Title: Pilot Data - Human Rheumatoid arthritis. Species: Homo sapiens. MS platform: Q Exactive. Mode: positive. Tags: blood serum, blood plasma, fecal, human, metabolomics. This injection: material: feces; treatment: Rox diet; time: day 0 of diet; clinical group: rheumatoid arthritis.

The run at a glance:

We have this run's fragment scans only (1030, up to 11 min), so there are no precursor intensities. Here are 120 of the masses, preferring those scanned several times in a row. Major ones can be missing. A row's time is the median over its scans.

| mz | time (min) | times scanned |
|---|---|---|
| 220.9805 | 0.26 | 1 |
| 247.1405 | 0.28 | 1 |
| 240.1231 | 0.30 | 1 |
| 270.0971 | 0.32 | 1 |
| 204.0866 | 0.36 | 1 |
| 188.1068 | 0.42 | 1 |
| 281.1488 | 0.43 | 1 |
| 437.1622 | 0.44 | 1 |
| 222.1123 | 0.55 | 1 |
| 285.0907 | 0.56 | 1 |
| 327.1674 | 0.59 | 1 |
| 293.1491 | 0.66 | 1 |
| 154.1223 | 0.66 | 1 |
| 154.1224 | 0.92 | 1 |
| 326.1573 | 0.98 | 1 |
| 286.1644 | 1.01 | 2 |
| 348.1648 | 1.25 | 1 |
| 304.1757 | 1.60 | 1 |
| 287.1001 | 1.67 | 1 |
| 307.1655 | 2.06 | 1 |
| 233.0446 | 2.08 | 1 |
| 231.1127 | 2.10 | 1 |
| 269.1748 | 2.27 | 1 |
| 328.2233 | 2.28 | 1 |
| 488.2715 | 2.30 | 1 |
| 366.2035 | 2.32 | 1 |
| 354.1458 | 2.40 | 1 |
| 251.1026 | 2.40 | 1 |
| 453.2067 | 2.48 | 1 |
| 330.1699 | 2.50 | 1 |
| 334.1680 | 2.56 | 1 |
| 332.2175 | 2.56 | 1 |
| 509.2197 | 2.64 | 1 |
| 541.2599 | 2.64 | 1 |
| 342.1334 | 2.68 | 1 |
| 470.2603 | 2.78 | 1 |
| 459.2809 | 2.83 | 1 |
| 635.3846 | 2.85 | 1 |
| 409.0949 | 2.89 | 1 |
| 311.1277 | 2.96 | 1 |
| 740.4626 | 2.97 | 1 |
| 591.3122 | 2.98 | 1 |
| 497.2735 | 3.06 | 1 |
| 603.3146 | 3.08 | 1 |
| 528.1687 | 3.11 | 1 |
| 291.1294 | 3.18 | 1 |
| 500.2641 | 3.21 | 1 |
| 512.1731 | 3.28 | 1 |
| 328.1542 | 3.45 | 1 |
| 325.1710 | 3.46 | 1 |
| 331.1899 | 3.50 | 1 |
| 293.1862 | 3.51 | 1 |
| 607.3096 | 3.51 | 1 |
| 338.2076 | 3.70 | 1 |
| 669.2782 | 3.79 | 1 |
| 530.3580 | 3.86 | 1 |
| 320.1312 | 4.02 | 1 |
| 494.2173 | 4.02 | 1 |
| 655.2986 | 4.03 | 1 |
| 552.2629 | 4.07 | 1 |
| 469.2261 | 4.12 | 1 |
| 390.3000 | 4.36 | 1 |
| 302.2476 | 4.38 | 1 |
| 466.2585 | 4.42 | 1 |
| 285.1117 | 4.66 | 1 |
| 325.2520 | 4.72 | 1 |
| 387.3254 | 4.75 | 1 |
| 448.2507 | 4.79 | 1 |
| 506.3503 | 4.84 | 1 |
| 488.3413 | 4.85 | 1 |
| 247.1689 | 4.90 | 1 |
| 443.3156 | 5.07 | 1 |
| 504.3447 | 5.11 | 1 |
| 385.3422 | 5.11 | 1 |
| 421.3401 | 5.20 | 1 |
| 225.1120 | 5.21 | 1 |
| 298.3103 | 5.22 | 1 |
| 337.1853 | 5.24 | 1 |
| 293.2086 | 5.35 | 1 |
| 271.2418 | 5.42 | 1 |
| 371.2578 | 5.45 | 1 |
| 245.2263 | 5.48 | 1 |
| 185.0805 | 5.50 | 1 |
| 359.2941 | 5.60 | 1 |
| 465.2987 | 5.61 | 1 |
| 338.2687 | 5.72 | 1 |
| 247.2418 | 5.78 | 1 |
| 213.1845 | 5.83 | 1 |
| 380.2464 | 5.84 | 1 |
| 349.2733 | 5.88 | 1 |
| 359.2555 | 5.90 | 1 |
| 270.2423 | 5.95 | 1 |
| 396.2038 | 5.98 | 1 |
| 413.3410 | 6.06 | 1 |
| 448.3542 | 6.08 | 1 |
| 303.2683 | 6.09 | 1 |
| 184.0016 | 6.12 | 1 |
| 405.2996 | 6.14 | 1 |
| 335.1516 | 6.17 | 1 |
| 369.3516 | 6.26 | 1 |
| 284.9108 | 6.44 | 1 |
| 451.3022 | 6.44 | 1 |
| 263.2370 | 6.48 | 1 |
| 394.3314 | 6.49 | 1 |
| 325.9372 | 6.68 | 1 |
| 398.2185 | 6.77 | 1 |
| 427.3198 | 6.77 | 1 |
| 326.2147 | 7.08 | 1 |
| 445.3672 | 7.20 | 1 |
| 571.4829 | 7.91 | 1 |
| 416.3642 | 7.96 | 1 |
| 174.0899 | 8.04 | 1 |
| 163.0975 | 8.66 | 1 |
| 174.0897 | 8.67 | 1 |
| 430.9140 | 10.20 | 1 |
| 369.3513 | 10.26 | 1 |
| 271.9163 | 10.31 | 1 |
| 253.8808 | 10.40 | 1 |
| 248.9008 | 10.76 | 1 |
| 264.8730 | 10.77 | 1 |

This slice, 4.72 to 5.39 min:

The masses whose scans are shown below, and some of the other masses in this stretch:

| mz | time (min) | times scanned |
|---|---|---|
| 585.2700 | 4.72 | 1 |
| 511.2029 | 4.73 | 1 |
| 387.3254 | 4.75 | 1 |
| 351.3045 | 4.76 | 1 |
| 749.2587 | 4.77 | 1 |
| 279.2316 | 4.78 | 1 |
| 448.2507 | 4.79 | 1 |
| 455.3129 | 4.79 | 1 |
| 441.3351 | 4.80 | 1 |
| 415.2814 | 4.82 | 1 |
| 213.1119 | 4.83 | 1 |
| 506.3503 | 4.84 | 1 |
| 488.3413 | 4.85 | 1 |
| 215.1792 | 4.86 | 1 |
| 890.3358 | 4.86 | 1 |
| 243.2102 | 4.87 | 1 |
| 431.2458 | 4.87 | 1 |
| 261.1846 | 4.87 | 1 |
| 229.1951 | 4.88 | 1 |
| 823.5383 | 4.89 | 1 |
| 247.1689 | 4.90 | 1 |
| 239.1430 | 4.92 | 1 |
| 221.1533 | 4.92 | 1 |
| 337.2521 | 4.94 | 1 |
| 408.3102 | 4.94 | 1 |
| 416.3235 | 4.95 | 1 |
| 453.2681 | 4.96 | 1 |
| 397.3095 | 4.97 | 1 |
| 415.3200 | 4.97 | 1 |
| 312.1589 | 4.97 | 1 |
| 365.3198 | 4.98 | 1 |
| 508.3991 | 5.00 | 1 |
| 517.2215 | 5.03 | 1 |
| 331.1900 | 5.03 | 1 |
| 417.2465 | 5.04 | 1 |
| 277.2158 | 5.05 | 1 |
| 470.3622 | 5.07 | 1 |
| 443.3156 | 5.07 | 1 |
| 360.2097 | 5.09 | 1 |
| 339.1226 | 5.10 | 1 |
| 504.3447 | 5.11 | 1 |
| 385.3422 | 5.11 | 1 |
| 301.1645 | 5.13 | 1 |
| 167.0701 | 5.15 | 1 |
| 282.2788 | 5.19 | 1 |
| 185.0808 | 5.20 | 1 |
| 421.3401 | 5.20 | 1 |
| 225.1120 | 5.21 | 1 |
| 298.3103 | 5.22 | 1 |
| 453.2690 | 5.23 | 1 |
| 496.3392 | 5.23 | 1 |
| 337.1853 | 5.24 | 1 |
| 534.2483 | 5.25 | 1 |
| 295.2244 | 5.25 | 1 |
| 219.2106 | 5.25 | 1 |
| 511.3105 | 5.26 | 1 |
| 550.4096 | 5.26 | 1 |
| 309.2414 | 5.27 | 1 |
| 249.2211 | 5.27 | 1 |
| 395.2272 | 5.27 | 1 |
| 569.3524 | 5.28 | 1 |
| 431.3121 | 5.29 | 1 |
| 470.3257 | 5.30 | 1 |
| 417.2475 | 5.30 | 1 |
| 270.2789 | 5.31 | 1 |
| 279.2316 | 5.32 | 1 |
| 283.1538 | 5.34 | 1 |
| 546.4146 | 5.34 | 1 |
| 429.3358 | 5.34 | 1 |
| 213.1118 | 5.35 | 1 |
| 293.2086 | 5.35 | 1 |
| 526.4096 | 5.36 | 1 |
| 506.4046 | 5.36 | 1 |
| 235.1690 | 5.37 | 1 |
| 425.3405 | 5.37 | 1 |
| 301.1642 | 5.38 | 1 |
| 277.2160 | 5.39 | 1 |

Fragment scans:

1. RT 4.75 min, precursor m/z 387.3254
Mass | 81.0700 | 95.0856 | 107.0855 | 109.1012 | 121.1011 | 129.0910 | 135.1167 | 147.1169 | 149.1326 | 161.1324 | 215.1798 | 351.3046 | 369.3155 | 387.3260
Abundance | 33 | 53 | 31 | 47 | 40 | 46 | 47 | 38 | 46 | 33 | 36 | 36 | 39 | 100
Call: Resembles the [M+H-H2O]+ spectrum of 24(S)-hydroxycholesterol (CC(C)C(O)CCC(C)C1CCC2C3CC=C4CC(O)CCC4(C)C3CCC12C, m/z 385.3465); the precursor differs by +O -CH2. That gives C26H43O2+. The scaffold is a hypothesis.
Assigned peaks:
- 81.0700: C6H9+
- 95.0856: C7H11+
- 107.0855: C8H11+
- 109.1012: C8H13+
- 121.1011: C9H13+
- 129.0910: C7H13O2+
- 135.1167: C10H15+
- 147.1169: C11H15+
- 149.1326: C11H17+
- 161.1324: C12H17+
- 215.1798: C16H23+ (C10H20O2 lost)
- 369.3155: C26H41O+ (H2O lost)
- 387.3260: C26H43O2+ (precursor)

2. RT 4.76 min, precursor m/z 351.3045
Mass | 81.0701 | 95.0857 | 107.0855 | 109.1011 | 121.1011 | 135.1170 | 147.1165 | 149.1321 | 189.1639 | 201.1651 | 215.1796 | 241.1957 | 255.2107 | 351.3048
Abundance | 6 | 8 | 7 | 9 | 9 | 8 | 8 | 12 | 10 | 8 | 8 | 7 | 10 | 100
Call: Composition C26H39+; not identified further. Another ion of the same compound would help confirm this. Confidence 0.90.
Assigned peaks:
- 81.0701: C6H9+
- 95.0857: C7H11+
- 107.0855: C8H11+
- 109.1011: C8H13+
- 121.1011: C9H13+
- 135.1170: C10H15+
- 147.1165: C11H15+
- 149.1321: C11H17+
- 189.1639: C14H21+ (C12H18 lost)
- 215.1796: C16H23+ (C10H16 lost)
- 241.1957: C18H25+ (C8H14 lost)
- 255.2107: C19H27+ (C7H12 lost)
- 351.3048: C26H39+ (precursor)

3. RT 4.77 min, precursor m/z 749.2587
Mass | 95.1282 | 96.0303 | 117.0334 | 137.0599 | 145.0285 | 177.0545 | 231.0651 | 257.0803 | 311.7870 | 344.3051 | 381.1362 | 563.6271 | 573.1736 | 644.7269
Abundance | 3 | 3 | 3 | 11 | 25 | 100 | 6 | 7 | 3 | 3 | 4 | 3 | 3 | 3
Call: Ion formula probably C43H41O12+. Confidence 0.53.
Assigned peaks:
- 137.0599: C8H9O2+
- 145.0285: C9H5O2+
- 177.0545: C10H9O3+
- 231.0651: C13H11O4+
- 257.0803: C15H13O4+

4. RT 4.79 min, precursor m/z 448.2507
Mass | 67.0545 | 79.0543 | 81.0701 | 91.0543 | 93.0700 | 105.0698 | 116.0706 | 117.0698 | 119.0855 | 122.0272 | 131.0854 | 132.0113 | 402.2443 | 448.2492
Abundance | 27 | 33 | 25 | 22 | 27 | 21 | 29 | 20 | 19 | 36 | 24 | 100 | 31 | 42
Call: Ion formula probably C25H38NO4S+. This scan alone may not settle the call. Confidence 0.77.
Assigned peaks:
- 67.0545: C5H7+
- 79.0543: C6H7+
- 81.0701: C6H9+
- 91.0543: C7H7+
- 93.0700: C7H9+
- 105.0698: C8H9+
- 116.0706: C5H10NO2+
- 117.0698: C9H9+
- 119.0855: C9H11+
- 122.0272: C3H8NO2S+
- 131.0854: C10H11+
- 132.0113: C4H6NO2S+
- 448.2492: C25H38NO4S+ (precursor)

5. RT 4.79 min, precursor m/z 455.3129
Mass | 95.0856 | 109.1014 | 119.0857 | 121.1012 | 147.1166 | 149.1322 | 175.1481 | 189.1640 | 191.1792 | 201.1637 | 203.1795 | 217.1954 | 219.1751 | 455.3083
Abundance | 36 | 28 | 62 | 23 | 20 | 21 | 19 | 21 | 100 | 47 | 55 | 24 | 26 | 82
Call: Small ions: 149.1322 C11H17+, 147.1166 C11H15+, 121.1012 C9H13+, 119.0857 C9H11+, 109.1014 C8H13+, 95.0856 C7H11+. Tentative formulas, best first: C22H48O7P+ 0.17; C24H43N2O6+ 0.09.

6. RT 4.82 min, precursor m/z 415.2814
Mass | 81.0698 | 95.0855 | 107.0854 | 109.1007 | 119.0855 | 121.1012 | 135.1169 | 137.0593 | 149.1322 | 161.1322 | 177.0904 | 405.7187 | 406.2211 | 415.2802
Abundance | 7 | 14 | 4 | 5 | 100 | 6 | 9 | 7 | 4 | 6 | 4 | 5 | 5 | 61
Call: C24H40NaO4+; most likely C24H40O4 as [M+Na]+. No structure assigned. Confidence 1.00. Class: Steroids and steroid derivatives.
Ranked candidates for C24H40O4 [M+Na]+:
- 29% Deoxycholic acid, CC(CCC(=O)O)C1CCC2C3CCC4CC(O)CCC4(C)C3CC(O)C12C
- 10% CC(CCC(=O)O)C1CCC2C3CCC4(O)CC(O)CCC4(C)C3CCC12C
- 8% Isodeoxycholic acid, CC(CCC(=O)O)C1CCC2C3C(O)CC4CCCCC4(C)C3CC(O)C12C
- 8% CC(CCC(=O)O)C1CCC2C3CCC4CC(O)CCC4(C)C3C(O)CC12C
- 7% Hyodeoxycholic acid, CC(CCC(=O)O)C1CCC2C3CC(O)C4CC(O)CCC4(C)C3CCC12C
- 38% other
Assigned peaks:
- 81.0698: C6H9+
- 95.0855: C7H11+
- 109.1007: C8H13+
- 119.0855: C9H11+
- 121.1012: C9H13+
- 135.1169: C10H15+
- 137.0593: C8H9O2+
- 161.1322: C12H17+
- 177.0904: C11H13O2+
- 415.2802: C24H40NaO4+ (precursor)

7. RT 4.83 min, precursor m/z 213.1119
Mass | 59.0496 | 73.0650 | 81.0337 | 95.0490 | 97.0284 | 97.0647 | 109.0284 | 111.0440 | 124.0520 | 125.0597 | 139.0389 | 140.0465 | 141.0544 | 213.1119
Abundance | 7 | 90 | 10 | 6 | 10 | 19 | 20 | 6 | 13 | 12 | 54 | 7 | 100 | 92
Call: Composition C11H17O4+; not identified further. Confidence 0.99.
Assigned peaks:
- 59.0496: C3H7O+ (C8H10O3 lost)
- 73.0650: C4H9O+ (C7H8O3 lost)
- 81.0337: C5H5O+ (C6H12O3 lost)
- 95.0490: C6H7O+ (C5H10O3 lost)
- 97.0284: C5H5O2+ (C6H12O2 lost)
- 97.0647: C6H9O+ (C5H8O3 lost)
- 109.0284: C6H5O2+ (C5H12O2 lost)
- 111.0440: C6H7O2+ (C5H10O2 lost)
- 124.0520: C7H8O2+•
- 125.0597: C7H9O2+ (C4H8O2 lost)
- 139.0389: C7H7O3+ (C4H10O lost)
- 141.0544: C7H9O3+ (C4H8O lost)
- 213.1119: C11H17O4+ (precursor)

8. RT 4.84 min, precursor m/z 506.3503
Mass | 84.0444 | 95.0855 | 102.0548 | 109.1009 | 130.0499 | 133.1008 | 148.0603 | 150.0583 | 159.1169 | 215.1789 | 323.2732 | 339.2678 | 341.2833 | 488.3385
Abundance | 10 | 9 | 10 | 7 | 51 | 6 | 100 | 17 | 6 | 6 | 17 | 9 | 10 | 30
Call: Tentative formulas, best first: C26H52NO6S+ 0.85. Top candidate: [M+H]+ of C26H51NO6S. If C26H52NO6S+: assigned product ions: 488.3385 C26H50NO5S+, 341.2833 C24H37O+, 339.2678 C24H35O+, 323.2732 C24H35+, 215.1789 C16H23+, 159.1169 C12H15+, 150.0583 C5H12NO2S+, 148.0603 C5H10NO4+, 133.1008 C10H13+, 130.0499 C5H8NO3+, 109.1009 C8H13+, 102.0548 C4H8NO2+, 95.0855 C7H11+, 84.0444 C4H6NO+.

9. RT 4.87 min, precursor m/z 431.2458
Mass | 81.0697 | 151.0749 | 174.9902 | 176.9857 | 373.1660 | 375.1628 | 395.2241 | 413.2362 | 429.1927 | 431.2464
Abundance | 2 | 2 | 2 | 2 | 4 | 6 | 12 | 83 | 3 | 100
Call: Neutral losses: H2O to 413.2362, 2 H2O to 395.2241. Tentative formulas, best first: C22H39O6S+ 0.41.

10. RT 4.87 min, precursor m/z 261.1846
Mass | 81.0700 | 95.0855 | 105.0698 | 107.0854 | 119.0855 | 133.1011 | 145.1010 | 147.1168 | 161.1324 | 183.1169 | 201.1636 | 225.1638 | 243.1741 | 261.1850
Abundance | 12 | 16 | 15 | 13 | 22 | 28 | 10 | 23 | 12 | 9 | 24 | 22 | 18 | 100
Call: Composition C17H25O2+; not identified further. Confidence 1.00.
Assigned peaks:
- 81.0700: C6H9+ (C11H16O2 lost)
- 95.0855: C7H11+ (C10H14O2 lost)
- 105.0698: C8H9+ (C9H16O2 lost)
- 107.0854: C8H11+ (C9H14O2 lost)
- 119.0855: C9H11+ (C8H14O2 lost)
- 133.1011: C10H13+ (C7H12O2 lost)
- 145.1010: C11H13+ (C6H12O2 lost)
- 147.1168: C11H15+ (C6H10O2 lost)
- 161.1324: C12H17+ (C5H8O2 lost)
- 183.1169: C14H15+
- 201.1636: C15H21+ (C2H4O2 lost)
- 225.1638: C17H21+ (2 H2O lost)
- 243.1741: C17H23O+ (H2O lost)
- 261.1850: C17H25O2+ (precursor)

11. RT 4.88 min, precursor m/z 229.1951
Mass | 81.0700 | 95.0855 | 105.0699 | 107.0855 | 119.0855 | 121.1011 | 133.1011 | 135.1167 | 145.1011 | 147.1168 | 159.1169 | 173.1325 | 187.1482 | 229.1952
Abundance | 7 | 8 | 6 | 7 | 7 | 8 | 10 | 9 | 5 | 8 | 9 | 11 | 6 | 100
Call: Composition C17H25+; not identified further. Confidence 0.99.
Assigned peaks:
- 81.0700: C6H9+ (C11H16 lost)
- 95.0855: C7H11+ (C10H14 lost)
- 105.0699: C8H9+ (C9H16 lost)
- 107.0855: C8H11+ (C9H14 lost)
- 119.0855: C9H11+ (C8H14 lost)
- 121.1011: C9H13+ (C8H12 lost)
- 133.1011: C10H13+ (C7H12 lost)
- 135.1167: C10H15+ (C7H10 lost)
- 145.1011: C11H13+ (C6H12 lost)
- 147.1168: C11H15+ (C6H10 lost)
- 159.1169: C12H15+ (C5H10 lost)
- 173.1325: C13H17+ (C4H8 lost)
- 187.1482: C14H19+ (C3H6 lost)
- 229.1952: C17H25+ (precursor)

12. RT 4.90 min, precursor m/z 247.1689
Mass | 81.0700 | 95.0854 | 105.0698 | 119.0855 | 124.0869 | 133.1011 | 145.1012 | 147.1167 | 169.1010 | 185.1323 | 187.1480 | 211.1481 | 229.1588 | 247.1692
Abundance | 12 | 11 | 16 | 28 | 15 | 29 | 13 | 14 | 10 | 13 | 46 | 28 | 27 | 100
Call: Composition C16H23O2+; not identified further. Possibly formed in the source. Confidence 1.00.
Assigned peaks:
- 81.0700: C6H9+ (C10H14O2 lost)
- 95.0854: C7H11+ (C9H12O2 lost)
- 105.0698: C8H9+ (C8H14O2 lost)
- 119.0855: C9H11+ (C7H12O2 lost)
- 133.1011: C10H13+ (C6H10O2 lost)
- 145.1012: C11H13+ (C5H10O2 lost)
- 147.1167: C11H15+ (C5H8O2 lost)
- 169.1010: C13H13+
- 185.1323: C14H17+ (C2H6O2 lost)
- 187.1480: C14H19+ (C2H4O2 lost)
- 211.1481: C16H19+ (2 H2O lost)
- 229.1588: C16H21O+ (H2O lost)
- 247.1692: C16H23O2+ (precursor)

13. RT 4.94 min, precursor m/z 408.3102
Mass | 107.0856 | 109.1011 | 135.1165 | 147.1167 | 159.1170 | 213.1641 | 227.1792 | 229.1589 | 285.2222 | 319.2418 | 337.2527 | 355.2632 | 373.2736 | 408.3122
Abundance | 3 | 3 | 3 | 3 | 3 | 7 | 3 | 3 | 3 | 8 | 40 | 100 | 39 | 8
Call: Tentatively 7alpha-hydroxy-3-oxo-5beta-cholan-24-oate, CC(CCC(=O)O)C1CCC2C3C(O)CC4CC(=O)CCC4(C)C3CCC12C or a related isomer (C24H38O4, [M+NH4]+). Confidence 0.68. Class: Steroids and steroid derivatives.
Assigned peaks:
- 213.1641: C16H21+
- 319.2418: C24H31+
- 337.2527: C24H33O+
- 355.2632: C24H35O2+ (2 H2O + NH3 lost)
- 373.2736: C24H37O3+ (H2O + NH3 lost)
- 408.3122: C24H42NO4+ (precursor)

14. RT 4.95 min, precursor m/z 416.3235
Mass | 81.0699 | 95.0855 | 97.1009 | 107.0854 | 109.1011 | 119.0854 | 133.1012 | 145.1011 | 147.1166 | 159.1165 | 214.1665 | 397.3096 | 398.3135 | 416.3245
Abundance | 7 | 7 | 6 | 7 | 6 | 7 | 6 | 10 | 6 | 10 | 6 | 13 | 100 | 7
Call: Composition C27H43O3+; not identified further. The selected precursor is its M+1 isotope peak.

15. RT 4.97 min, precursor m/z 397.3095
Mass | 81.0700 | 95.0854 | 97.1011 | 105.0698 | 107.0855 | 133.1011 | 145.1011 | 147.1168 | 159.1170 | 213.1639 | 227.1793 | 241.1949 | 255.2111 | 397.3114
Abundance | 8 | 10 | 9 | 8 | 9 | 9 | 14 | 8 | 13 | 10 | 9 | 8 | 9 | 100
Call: Composition C27H41O2+; not identified further. Confidence 1.00.
Assigned peaks:
- 81.0700: C6H9+
- 95.0854: C7H11+
- 97.1011: C7H13+
- 105.0698: C8H9+
- 107.0855: C8H11+
- 133.1011: C10H13+
- 145.1011: C11H13+
- 147.1168: C11H15+
- 159.1170: C12H15+
- 213.1639: C16H21+ (C11H20O2 lost)
- 227.1793: C17H23+ (C10H18O2 lost)
- 241.1949: C18H25+ (C9H16O2 lost)
- 255.2111: C19H27+ (C8H14O2 lost)
- 397.3114: C27H41O2+ (precursor)

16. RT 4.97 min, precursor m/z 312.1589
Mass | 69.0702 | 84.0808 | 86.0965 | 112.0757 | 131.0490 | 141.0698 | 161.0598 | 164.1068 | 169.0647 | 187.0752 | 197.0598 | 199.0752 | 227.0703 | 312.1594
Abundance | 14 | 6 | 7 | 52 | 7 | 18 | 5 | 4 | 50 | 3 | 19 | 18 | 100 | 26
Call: Likely Piperettine, O=C(C=CC=CC=Cc1ccc2c(c1)OCO2)N1CCCCC1 (C19H21NO3, [M+H]+). Confidence 0.72.
Ranked candidates for C19H21NO3 [M+H]+:
- 72% Piperettine, O=C(C=CC=CC=Cc1ccc2c(c1)OCO2)N1CCCCC1
- 28% other
Assigned peaks:
- 69.0702: C5H9+
- 84.0808: C5H10N+ tetrahydropyridinium (piperidine type)
- 86.0965: C5H12N+ (piece *N1CCCCC1)
- 112.0757: C6H10NO+ (piece *C(=O)N1CCCCC1)
- 131.0490: C9H7O+ (C10H15NO2 lost)
- 141.0698: C11H9+ (C8H13NO3 lost)
- 161.0598: C10H9O2+ (C9H13NO lost)
- 169.0647: C12H9O+ (C7H13NO2 lost)
- 197.0598: C13H9O2+ (C6H13NO lost)
- 199.0752: C13H11O2+ (piece *C=CC=CC=Cc1ccc2c(c1)OCO2)
- 227.0703: C14H11O3+ (piece *C(=O)C=CC=CC=Cc1ccc2c(c1)OCO2)
- 312.1594: C19H22NO3+ (precursor)

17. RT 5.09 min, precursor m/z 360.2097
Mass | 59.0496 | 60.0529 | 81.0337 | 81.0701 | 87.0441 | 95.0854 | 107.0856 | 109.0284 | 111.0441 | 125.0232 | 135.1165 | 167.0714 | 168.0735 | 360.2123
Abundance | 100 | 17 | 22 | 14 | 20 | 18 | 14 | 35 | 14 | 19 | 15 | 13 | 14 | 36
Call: Ion formula probably C18H31O7+. The selected precursor is its M+1 isotope peak. Confidence 0.82.

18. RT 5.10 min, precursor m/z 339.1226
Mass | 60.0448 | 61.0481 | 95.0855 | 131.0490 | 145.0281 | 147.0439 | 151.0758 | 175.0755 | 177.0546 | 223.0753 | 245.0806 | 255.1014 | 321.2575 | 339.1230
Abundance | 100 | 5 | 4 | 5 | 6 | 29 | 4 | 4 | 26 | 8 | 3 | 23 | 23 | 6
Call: Ion formula probably C20H19O5+. The call may need more than this one scan. Much of the strong signal is not assigned to this ion.

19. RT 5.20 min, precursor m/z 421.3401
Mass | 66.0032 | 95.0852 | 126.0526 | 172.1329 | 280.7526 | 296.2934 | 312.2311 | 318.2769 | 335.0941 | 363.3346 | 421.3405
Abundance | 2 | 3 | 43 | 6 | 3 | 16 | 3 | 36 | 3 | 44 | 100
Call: [M+Na]+ of C23H46N2O3; probably pendecamaine, CCCCCCCCCCCCCCCC(=O)NCCC[N+](C)(C)CC(=O)[O-] or a near isomer. Confidence 0.77.
Assigned peaks:
- 95.0852: C7H11+
- 126.0526: C4H9NNaO2+
- 172.1329: C9H18NO2+
- 318.2769: C19H37NNaO+ (C4H9NO2 lost)
- 363.3346: C21H44N2NaO+ (C2H2O2 lost)
- 421.3405: C23H46N2NaO3+ (precursor)

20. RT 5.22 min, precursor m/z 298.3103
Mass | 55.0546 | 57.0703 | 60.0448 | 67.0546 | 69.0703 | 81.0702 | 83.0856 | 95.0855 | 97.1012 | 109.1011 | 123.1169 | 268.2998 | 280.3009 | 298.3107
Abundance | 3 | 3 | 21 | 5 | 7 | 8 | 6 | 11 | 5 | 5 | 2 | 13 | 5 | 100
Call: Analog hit: a known compound | CCCCCCCCCCCCCC(=O)CN | [M+H]+ | delta +56.0626 | +C4H8. Likely C19H39NO, observed as [M+H]+. Most simply C4H8 more (longer chain), position undetermined. Treat the relationship as a lead only.
Assigned peaks:
- 55.0546: C4H7+
- 57.0703: C4H9+
- 60.0448: C2H6NO+
- 67.0546: C5H7+
- 69.0703: C5H9+
- 81.0702: C6H9+
- 83.0856: C6H11+
- 95.0855: C7H11+
- 97.1012: C7H13+
- 109.1011: C8H13+
- 123.1169: C9H15+
- 268.2998: C18H38N+ (CH2O lost)
- 280.3009: C19H38N+ (H2O lost)
- 298.3107: C19H40NO+ (precursor)

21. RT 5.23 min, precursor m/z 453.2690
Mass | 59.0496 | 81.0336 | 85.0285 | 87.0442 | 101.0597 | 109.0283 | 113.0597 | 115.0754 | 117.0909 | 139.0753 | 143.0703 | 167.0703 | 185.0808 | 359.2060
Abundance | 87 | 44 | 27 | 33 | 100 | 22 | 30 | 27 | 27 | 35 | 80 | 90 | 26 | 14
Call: C21H41O10+; most likely C21H40O10 as [M+H]+. No structure assigned. Confidence 0.77.
Assigned peaks:
- 59.0496: C3H7O+
- 81.0336: C5H5O+
- 85.0285: C4H5O2+
- 87.0442: C4H7O2+
- 101.0597: C5H9O2+
- 109.0283: C6H5O2+
- 113.0597: C6H9O2+
- 115.0754: C6H11O2+
- 117.0909: C6H13O2+
- 139.0753: C8H11O2+
- 143.0703: C7H11O3+
- 167.0703: C9H11O3+
- 185.0808: C9H13O4+
- 359.2060: C18H31O7+

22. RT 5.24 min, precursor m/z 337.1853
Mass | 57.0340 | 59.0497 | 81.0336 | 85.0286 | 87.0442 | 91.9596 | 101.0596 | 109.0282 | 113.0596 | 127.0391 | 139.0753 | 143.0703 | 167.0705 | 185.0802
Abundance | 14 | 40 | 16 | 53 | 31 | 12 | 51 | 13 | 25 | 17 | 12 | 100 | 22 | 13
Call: Tentative formulas, best first: C15H29O8+ 0.79. Top candidate: [M+H]+ of C15H28O8. If C15H29O8+: fragments: 185.0802 C9H13O4+, 167.0705 C9H11O3+, 143.0703 C7H11O3+, 139.0753 C8H11O2+, 127.0391 C6H7O3+, 113.0596 C6H9O2+, 109.0282 C6H5O2+, 101.0596 C5H9O2+, 87.0442 C4H7O2+, 85.0286 C4H5O2+, 81.0336 C5H5O+, 59.0497 C3H7O+, 57.0340 C3H5O+.

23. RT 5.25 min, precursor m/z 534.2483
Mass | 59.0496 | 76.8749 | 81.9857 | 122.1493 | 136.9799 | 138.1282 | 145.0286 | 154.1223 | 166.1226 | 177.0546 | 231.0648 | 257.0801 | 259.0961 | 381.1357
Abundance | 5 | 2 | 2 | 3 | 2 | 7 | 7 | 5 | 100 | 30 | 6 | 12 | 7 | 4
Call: Tentative formulas, best first: C31H36NO7+ 0.78. Top candidate: [M+H]+ of C31H35NO7. If C31H36NO7+: fragment formulas: 259.0961 C15H15O4+, 257.0801 C15H13O4+, 231.0648 C13H11O4+, 177.0546 C10H9O3+, 166.1226 C10H16NO+, 154.1223 C9H16NO+, 145.0286 C9H5O2+, 138.1282 C9H16N+, 59.0496 C3H7O+.

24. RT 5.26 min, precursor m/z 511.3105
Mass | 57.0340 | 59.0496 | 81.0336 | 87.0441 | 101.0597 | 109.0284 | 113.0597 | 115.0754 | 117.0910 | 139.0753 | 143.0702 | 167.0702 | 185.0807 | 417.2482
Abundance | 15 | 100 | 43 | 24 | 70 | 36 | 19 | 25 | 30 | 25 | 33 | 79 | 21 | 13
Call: Ion formula probably C24H47O11+. Confidence 0.58.
Assigned peaks:
- 57.0340: C3H5O+
- 59.0496: C3H7O+
- 81.0336: C5H5O+
- 87.0441: C4H7O2+
- 101.0597: C5H9O2+
- 109.0284: C6H5O2+
- 113.0597: C6H9O2+
- 115.0754: C6H11O2+
- 117.0910: C6H13O2+
- 139.0753: C8H11O2+
- 143.0702: C7H11O3+
- 167.0702: C9H11O3+
- 185.0807: C9H13O4+
- 417.2482: C21H37O8+

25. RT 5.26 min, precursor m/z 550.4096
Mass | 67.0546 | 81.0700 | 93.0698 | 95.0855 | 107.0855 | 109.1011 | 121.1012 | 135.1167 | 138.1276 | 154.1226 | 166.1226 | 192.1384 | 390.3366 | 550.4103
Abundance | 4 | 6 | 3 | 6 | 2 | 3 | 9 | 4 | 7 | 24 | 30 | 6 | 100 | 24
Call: Composition C32H56NO6+; not identified further. Confidence 0.94.
Assigned peaks:
- 67.0546: C5H7+
- 81.0700: C6H9+
- 95.0855: C7H11+
- 121.1012: C9H13+
- 135.1167: C10H15+
- 138.1276: C9H16N+
- 154.1226: C9H16NO+
- 166.1226: C10H16NO+
- 192.1384: C12H18NO+
- 390.3366: C25H44NO2+ (C7H12O4 lost)
- 550.4103: C32H56NO6+ (precursor)

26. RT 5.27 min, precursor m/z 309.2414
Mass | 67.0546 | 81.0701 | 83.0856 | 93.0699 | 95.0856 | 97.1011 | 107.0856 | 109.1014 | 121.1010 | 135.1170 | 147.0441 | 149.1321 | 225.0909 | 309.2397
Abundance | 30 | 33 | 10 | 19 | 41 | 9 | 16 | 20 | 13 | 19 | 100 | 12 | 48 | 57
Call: Small ions: 149.1321 C11H17+, 135.1170 C10H15+, 121.1010 C9H13+, 109.1014 C8H13+, 107.0856 C8H11+, 97.1011 C7H13+, 95.0856 C7H11+, 93.0699 C7H9+, 83.0856 C6H11+, 81.0701 C6H9+, 67.0546 C5H7+.

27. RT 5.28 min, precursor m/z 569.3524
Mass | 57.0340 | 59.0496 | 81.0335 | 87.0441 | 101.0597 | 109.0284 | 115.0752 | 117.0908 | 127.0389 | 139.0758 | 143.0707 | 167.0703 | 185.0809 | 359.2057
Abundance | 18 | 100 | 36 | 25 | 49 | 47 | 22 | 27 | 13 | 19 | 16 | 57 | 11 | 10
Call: C27H53O12+; most likely C27H52O12 as [M+H]+. No structure assigned. Confidence 0.71.
Assigned peaks:
- 57.0340: C3H5O+
- 59.0496: C3H7O+
- 81.0335: C5H5O+
- 87.0441: C4H7O2+
- 101.0597: C5H9O2+
- 109.0284: C6H5O2+
- 115.0752: C6H11O2+
- 117.0908: C6H13O2+
- 127.0389: C6H7O3+
- 139.0758: C8H11O2+
- 143.0707: C7H11O3+
- 167.0703: C9H11O3+
- 185.0809: C9H13O4+

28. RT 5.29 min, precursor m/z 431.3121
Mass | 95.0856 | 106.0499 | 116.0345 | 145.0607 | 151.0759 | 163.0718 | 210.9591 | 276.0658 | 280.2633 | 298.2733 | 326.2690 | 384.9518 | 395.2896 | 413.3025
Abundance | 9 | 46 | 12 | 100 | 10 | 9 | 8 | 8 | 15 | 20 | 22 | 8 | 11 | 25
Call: C22H43N2O6+; most likely C22H42N2O6 as [M+H]+. No structure assigned. Confidence 0.97.
Assigned peaks:
- 95.0856: C7H11+
- 106.0499: C3H8NO3+
- 116.0345: C4H6NO3+
- 145.0607: C5H9N2O3+
- 151.0759: C9H11O2+
- 163.0718: C5H11N2O4+
- 280.2633: C18H34NO+ (C4H9NO5 lost)
- 298.2733: C18H36NO2+ (C4H7NO4 lost)
- 326.2690: C19H36NO3+ (C3H7NO3 lost)
- 395.2896: C22H39N2O4+ (2 H2O lost)
- 413.3025: C22H41N2O5+ (H2O lost)

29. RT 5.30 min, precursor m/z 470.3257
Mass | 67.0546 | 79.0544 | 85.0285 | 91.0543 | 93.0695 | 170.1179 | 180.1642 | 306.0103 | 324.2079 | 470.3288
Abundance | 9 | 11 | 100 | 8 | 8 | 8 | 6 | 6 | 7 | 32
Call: Probably CAR 22:6;O, C29H45NO5, as [M+H-H2O]+. Confidence 0.73.
Assigned peaks:
- 67.0546: C5H7+
- 79.0544: C6H7+
- 85.0285: C4H5O2+
- 91.0543: C7H7+
- 93.0695: C7H9+
- 170.1179: C9H16NO2+
- 470.3288: C29H44NO4+ (precursor)

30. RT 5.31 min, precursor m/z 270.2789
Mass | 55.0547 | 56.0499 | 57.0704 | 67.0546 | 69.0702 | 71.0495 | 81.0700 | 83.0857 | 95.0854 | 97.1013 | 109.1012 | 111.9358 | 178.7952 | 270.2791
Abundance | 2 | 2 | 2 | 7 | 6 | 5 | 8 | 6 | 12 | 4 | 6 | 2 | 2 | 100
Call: C17H36NO+; most likely C17H35NO as [M+H]+. No structure assigned. Confidence 0.72.
Assigned peaks:
- 55.0547: C4H7+
- 56.0499: C3H6N+
- 57.0704: C4H9+
- 67.0546: C5H7+
- 69.0702: C5H9+
- 71.0495: C4H7O+ (C13H29N lost)
- 81.0700: C6H9+
- 83.0857: C6H11+ (C11H25NO lost)
- 95.0854: C7H11+
- 97.1013: C7H13+ (C10H23NO lost)
- 109.1012: C8H13+
- 270.2791: C17H36NO+ (precursor)

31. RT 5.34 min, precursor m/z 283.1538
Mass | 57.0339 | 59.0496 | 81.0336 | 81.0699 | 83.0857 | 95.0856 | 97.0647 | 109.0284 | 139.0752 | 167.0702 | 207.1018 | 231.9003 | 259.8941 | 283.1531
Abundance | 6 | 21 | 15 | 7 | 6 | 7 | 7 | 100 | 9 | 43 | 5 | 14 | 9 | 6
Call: Ion formula probably C15H23O5+. Another ion of the same compound would help confirm this. Confidence 0.78.
Assigned peaks:
- 57.0339: C3H5O+
- 59.0496: C3H7O+
- 81.0336: C5H5O+
- 81.0699: C6H9+
- 83.0857: C6H11+
- 95.0856: C7H11+ (C8H12O5 lost)
- 97.0647: C6H9O+ (C9H14O4 lost)
- 109.0284: C6H5O2+ (C9H18O3 lost)
- 139.0752: C8H11O2+ (C7H12O3 lost)
- 167.0702: C9H11O3+ (C6H12O2 lost)
- 207.1018: C12H15O3+ (C3H8O2 lost)
- 283.1531: C15H23O5+ (precursor)

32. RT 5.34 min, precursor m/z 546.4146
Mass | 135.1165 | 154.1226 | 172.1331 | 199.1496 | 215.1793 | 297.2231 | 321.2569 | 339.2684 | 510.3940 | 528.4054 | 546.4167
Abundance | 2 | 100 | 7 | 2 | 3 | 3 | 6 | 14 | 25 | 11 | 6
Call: C33H56NO5+; most likely C33H55NO5 as [M+H]+. No structure assigned. Confidence 0.98.
Ranked candidates for C33H55NO5 [M+H]+:
- 20% Deoxycholic acid-gabapentin, CC(CCC(=O)NCC1(CC(=O)O)CCCCC1)C1CCC2C3CCC4CC(O)CCC4(C)C3CC(O)C12C (in silico)
- 10% CC(CCC(=O)NCC1(CC(=O)O)CCCCC1)C1CCC2C3C(O)CC4CC(O)CCC4(C)C3CCC12C
- 70% other
Assigned peaks:
- 154.1226: C9H16NO+
- 172.1331: C9H18NO2+
- 339.2684: C24H35O+
- 510.3940: C33H52NO3+ (2 H2O lost)
- 528.4054: C33H54NO4+ (H2O lost)
- 546.4167: C33H56NO5+ (precursor)

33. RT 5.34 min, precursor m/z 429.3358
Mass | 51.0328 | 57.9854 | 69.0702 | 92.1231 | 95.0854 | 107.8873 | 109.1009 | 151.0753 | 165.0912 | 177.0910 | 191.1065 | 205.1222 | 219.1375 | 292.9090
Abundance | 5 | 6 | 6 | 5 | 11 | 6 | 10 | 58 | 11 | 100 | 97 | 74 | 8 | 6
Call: Composition C28H45O3+; not identified further. Confidence 0.99.
Assigned peaks:
- 69.0702: C5H9+
- 95.0854: C7H11+
- 109.1009: C8H13+
- 151.0753: C9H11O2+
- 165.0912: C10H13O2+
- 177.0910: C11H13O2+
- 191.1065: C12H15O2+
- 205.1222: C13H17O2+
- 219.1375: C14H19O2+

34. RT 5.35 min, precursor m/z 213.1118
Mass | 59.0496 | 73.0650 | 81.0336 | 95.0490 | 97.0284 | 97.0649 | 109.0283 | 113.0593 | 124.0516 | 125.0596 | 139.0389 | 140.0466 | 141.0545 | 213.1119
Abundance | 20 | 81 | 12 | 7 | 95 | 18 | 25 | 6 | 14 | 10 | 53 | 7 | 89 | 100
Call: C11H17O4+; most likely C11H16O4 as [M+H]+. No structure assigned. Confidence 0.81.
Assigned peaks:
- 59.0496: C3H7O+ (C8H10O3 lost)
- 73.0650: C4H9O+ (C7H8O3 lost)
- 81.0336: C5H5O+ (C6H12O3 lost)
- 95.0490: C6H7O+ (C5H10O3 lost)
- 97.0284: C5H5O2+ (C6H12O2 lost)
- 97.0649: C6H9O+ (C5H8O3 lost)
- 109.0283: C6H5O2+ (C5H12O2 lost)
- 113.0593: C6H9O2+ (C5H8O2 lost)
- 124.0516: C7H8O2+•
- 125.0596: C7H9O2+ (C4H8O2 lost)
- 139.0389: C7H7O3+ (C4H10O lost)
- 141.0545: C7H9O3+ (C4H8O lost)
- 213.1119: C11H17O4+ (precursor)

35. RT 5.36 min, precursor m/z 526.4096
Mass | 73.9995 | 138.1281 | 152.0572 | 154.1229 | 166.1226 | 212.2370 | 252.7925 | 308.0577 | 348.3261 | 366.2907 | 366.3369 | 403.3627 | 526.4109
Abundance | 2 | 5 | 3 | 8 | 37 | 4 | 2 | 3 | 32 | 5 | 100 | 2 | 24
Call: Ion formula probably C30H56NO6+. Confidence 0.51.
Assigned peaks:
- 138.1281: C9H16N+
- 154.1229: C9H16NO+
- 166.1226: C10H16NO+
- 212.2370: C14H30N+
- 348.3261: C23H42NO+ (C7H14O5 lost)
- 366.3369: C23H44NO2+ (C7H12O4 lost)
- 526.4109: C30H56NO6+ (precursor)

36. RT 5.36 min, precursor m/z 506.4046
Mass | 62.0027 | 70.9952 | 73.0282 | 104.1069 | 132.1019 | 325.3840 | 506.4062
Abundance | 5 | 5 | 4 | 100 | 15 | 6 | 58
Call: Tentative formulas, best first: C27H56NO7+ 0.90. If C27H56NO7+: fragments: 325.3840 C23H49+, 73.0282 C3H5O2+.

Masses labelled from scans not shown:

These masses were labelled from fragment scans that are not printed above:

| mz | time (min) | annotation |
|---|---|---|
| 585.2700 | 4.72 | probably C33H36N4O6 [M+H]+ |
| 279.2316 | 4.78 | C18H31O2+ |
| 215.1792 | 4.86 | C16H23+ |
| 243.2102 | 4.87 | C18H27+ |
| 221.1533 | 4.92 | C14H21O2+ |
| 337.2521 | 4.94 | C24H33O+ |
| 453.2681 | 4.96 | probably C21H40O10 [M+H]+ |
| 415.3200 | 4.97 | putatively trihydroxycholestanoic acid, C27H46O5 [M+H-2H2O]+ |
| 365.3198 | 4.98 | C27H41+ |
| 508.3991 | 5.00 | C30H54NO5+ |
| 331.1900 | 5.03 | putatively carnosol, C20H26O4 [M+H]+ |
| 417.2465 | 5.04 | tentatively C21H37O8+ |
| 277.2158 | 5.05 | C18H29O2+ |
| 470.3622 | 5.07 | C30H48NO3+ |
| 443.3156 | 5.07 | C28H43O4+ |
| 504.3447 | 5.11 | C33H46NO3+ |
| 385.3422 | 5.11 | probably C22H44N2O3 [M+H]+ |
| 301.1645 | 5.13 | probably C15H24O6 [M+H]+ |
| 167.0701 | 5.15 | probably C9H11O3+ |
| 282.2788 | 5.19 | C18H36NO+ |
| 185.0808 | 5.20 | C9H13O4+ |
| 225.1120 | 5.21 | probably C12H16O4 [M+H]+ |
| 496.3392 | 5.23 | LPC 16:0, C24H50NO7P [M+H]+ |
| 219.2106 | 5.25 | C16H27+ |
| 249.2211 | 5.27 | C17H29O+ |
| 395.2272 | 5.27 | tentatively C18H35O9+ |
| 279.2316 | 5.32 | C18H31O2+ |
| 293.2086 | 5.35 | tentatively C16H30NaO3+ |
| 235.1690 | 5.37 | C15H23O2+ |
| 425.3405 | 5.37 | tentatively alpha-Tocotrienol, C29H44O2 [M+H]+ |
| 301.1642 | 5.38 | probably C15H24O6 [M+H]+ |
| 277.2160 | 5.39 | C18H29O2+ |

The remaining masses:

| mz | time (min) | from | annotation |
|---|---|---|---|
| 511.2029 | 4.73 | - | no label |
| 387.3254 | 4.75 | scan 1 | C26H43O2+ |
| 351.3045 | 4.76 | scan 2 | probably C26H39+ |
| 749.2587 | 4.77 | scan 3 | tentatively C43H41O12+ |
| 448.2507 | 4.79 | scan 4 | tentatively C25H38NO4S+ |
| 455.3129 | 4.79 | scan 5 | no label |
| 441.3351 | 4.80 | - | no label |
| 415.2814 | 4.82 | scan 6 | probably C24H40O4 [M+Na]+ |
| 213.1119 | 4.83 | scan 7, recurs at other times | C11H17O4+ (perhaps background, or a peak's tail) |
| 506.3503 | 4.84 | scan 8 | no label |
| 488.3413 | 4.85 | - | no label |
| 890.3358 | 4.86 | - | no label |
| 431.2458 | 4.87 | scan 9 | no label |
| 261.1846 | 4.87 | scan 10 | C17H25O2+ |
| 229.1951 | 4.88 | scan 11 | C17H25+ |
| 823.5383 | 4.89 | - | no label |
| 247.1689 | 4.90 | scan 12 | C16H23O2+ |
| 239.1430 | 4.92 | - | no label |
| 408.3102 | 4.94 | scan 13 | tentatively 7alpha-hydroxy-3-oxo-5beta-cholan-24-oate or an isomer, C24H38O4 [M+NH4]+ |
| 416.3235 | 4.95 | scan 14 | perhaps an isotope peak of C27H43O3+ |
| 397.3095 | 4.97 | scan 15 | C27H41O2+ |
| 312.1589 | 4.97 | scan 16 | likely Piperettine, C19H21NO3 [M+H]+ |
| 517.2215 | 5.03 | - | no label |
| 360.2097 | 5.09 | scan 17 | perhaps an isotope peak of C18H31O7+ |
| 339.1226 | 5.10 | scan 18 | tentatively C20H19O5+ (the spectrum may be mixed) |
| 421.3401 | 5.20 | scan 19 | likely pendecamaine or an isomer, C23H46N2O3 [M+Na]+, usually a lab contaminant |
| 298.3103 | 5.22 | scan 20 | probably C19H39NO [M+H]+ |
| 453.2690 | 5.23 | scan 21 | probably C21H40O10 [M+H]+ |
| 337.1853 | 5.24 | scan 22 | no label |
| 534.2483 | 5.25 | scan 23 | no label |
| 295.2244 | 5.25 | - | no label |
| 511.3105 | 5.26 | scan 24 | tentatively C24H47O11+ |
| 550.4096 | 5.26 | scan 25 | C32H56NO6+ |
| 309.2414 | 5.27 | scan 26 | no label |
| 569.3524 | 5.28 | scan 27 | probably C27H52O12 [M+H]+ |
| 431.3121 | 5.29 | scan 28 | probably C22H42N2O6 [M+H]+ |
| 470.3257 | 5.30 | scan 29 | likely CAR 22:6;O, C29H45NO5 [M+H-H2O]+ |
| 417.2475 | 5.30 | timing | probably [M+H-2H2O]+ of the molecule that gives 453.2690 (C21H40O10) |
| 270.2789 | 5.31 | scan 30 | probably C17H35NO [M+H]+ |
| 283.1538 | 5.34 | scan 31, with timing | probably [M+H-H2O]+ of the molecule that gives 301.1642 (C15H24O6) |
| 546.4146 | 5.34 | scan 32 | probably C33H55NO5 [M+H]+ |
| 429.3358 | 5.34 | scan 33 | C28H45O3+ |
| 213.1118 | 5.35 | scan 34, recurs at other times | probably C11H16O4 [M+H]+ (perhaps background, or a peak's tail) |
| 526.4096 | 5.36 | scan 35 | tentatively C30H56NO6+ |
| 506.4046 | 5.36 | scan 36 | no label |

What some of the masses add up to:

- At 5.23 min, 2 masses probably come from one molecule, C21H40O10: 453.2690 [M+H]+ and 417.2475 [M+H-2H2O]+.
- At 5.38 min, 2 masses probably come from one molecule, C15H24O6: 301.1642 [M+H]+ and 283.1538 [M+H-H2O]+.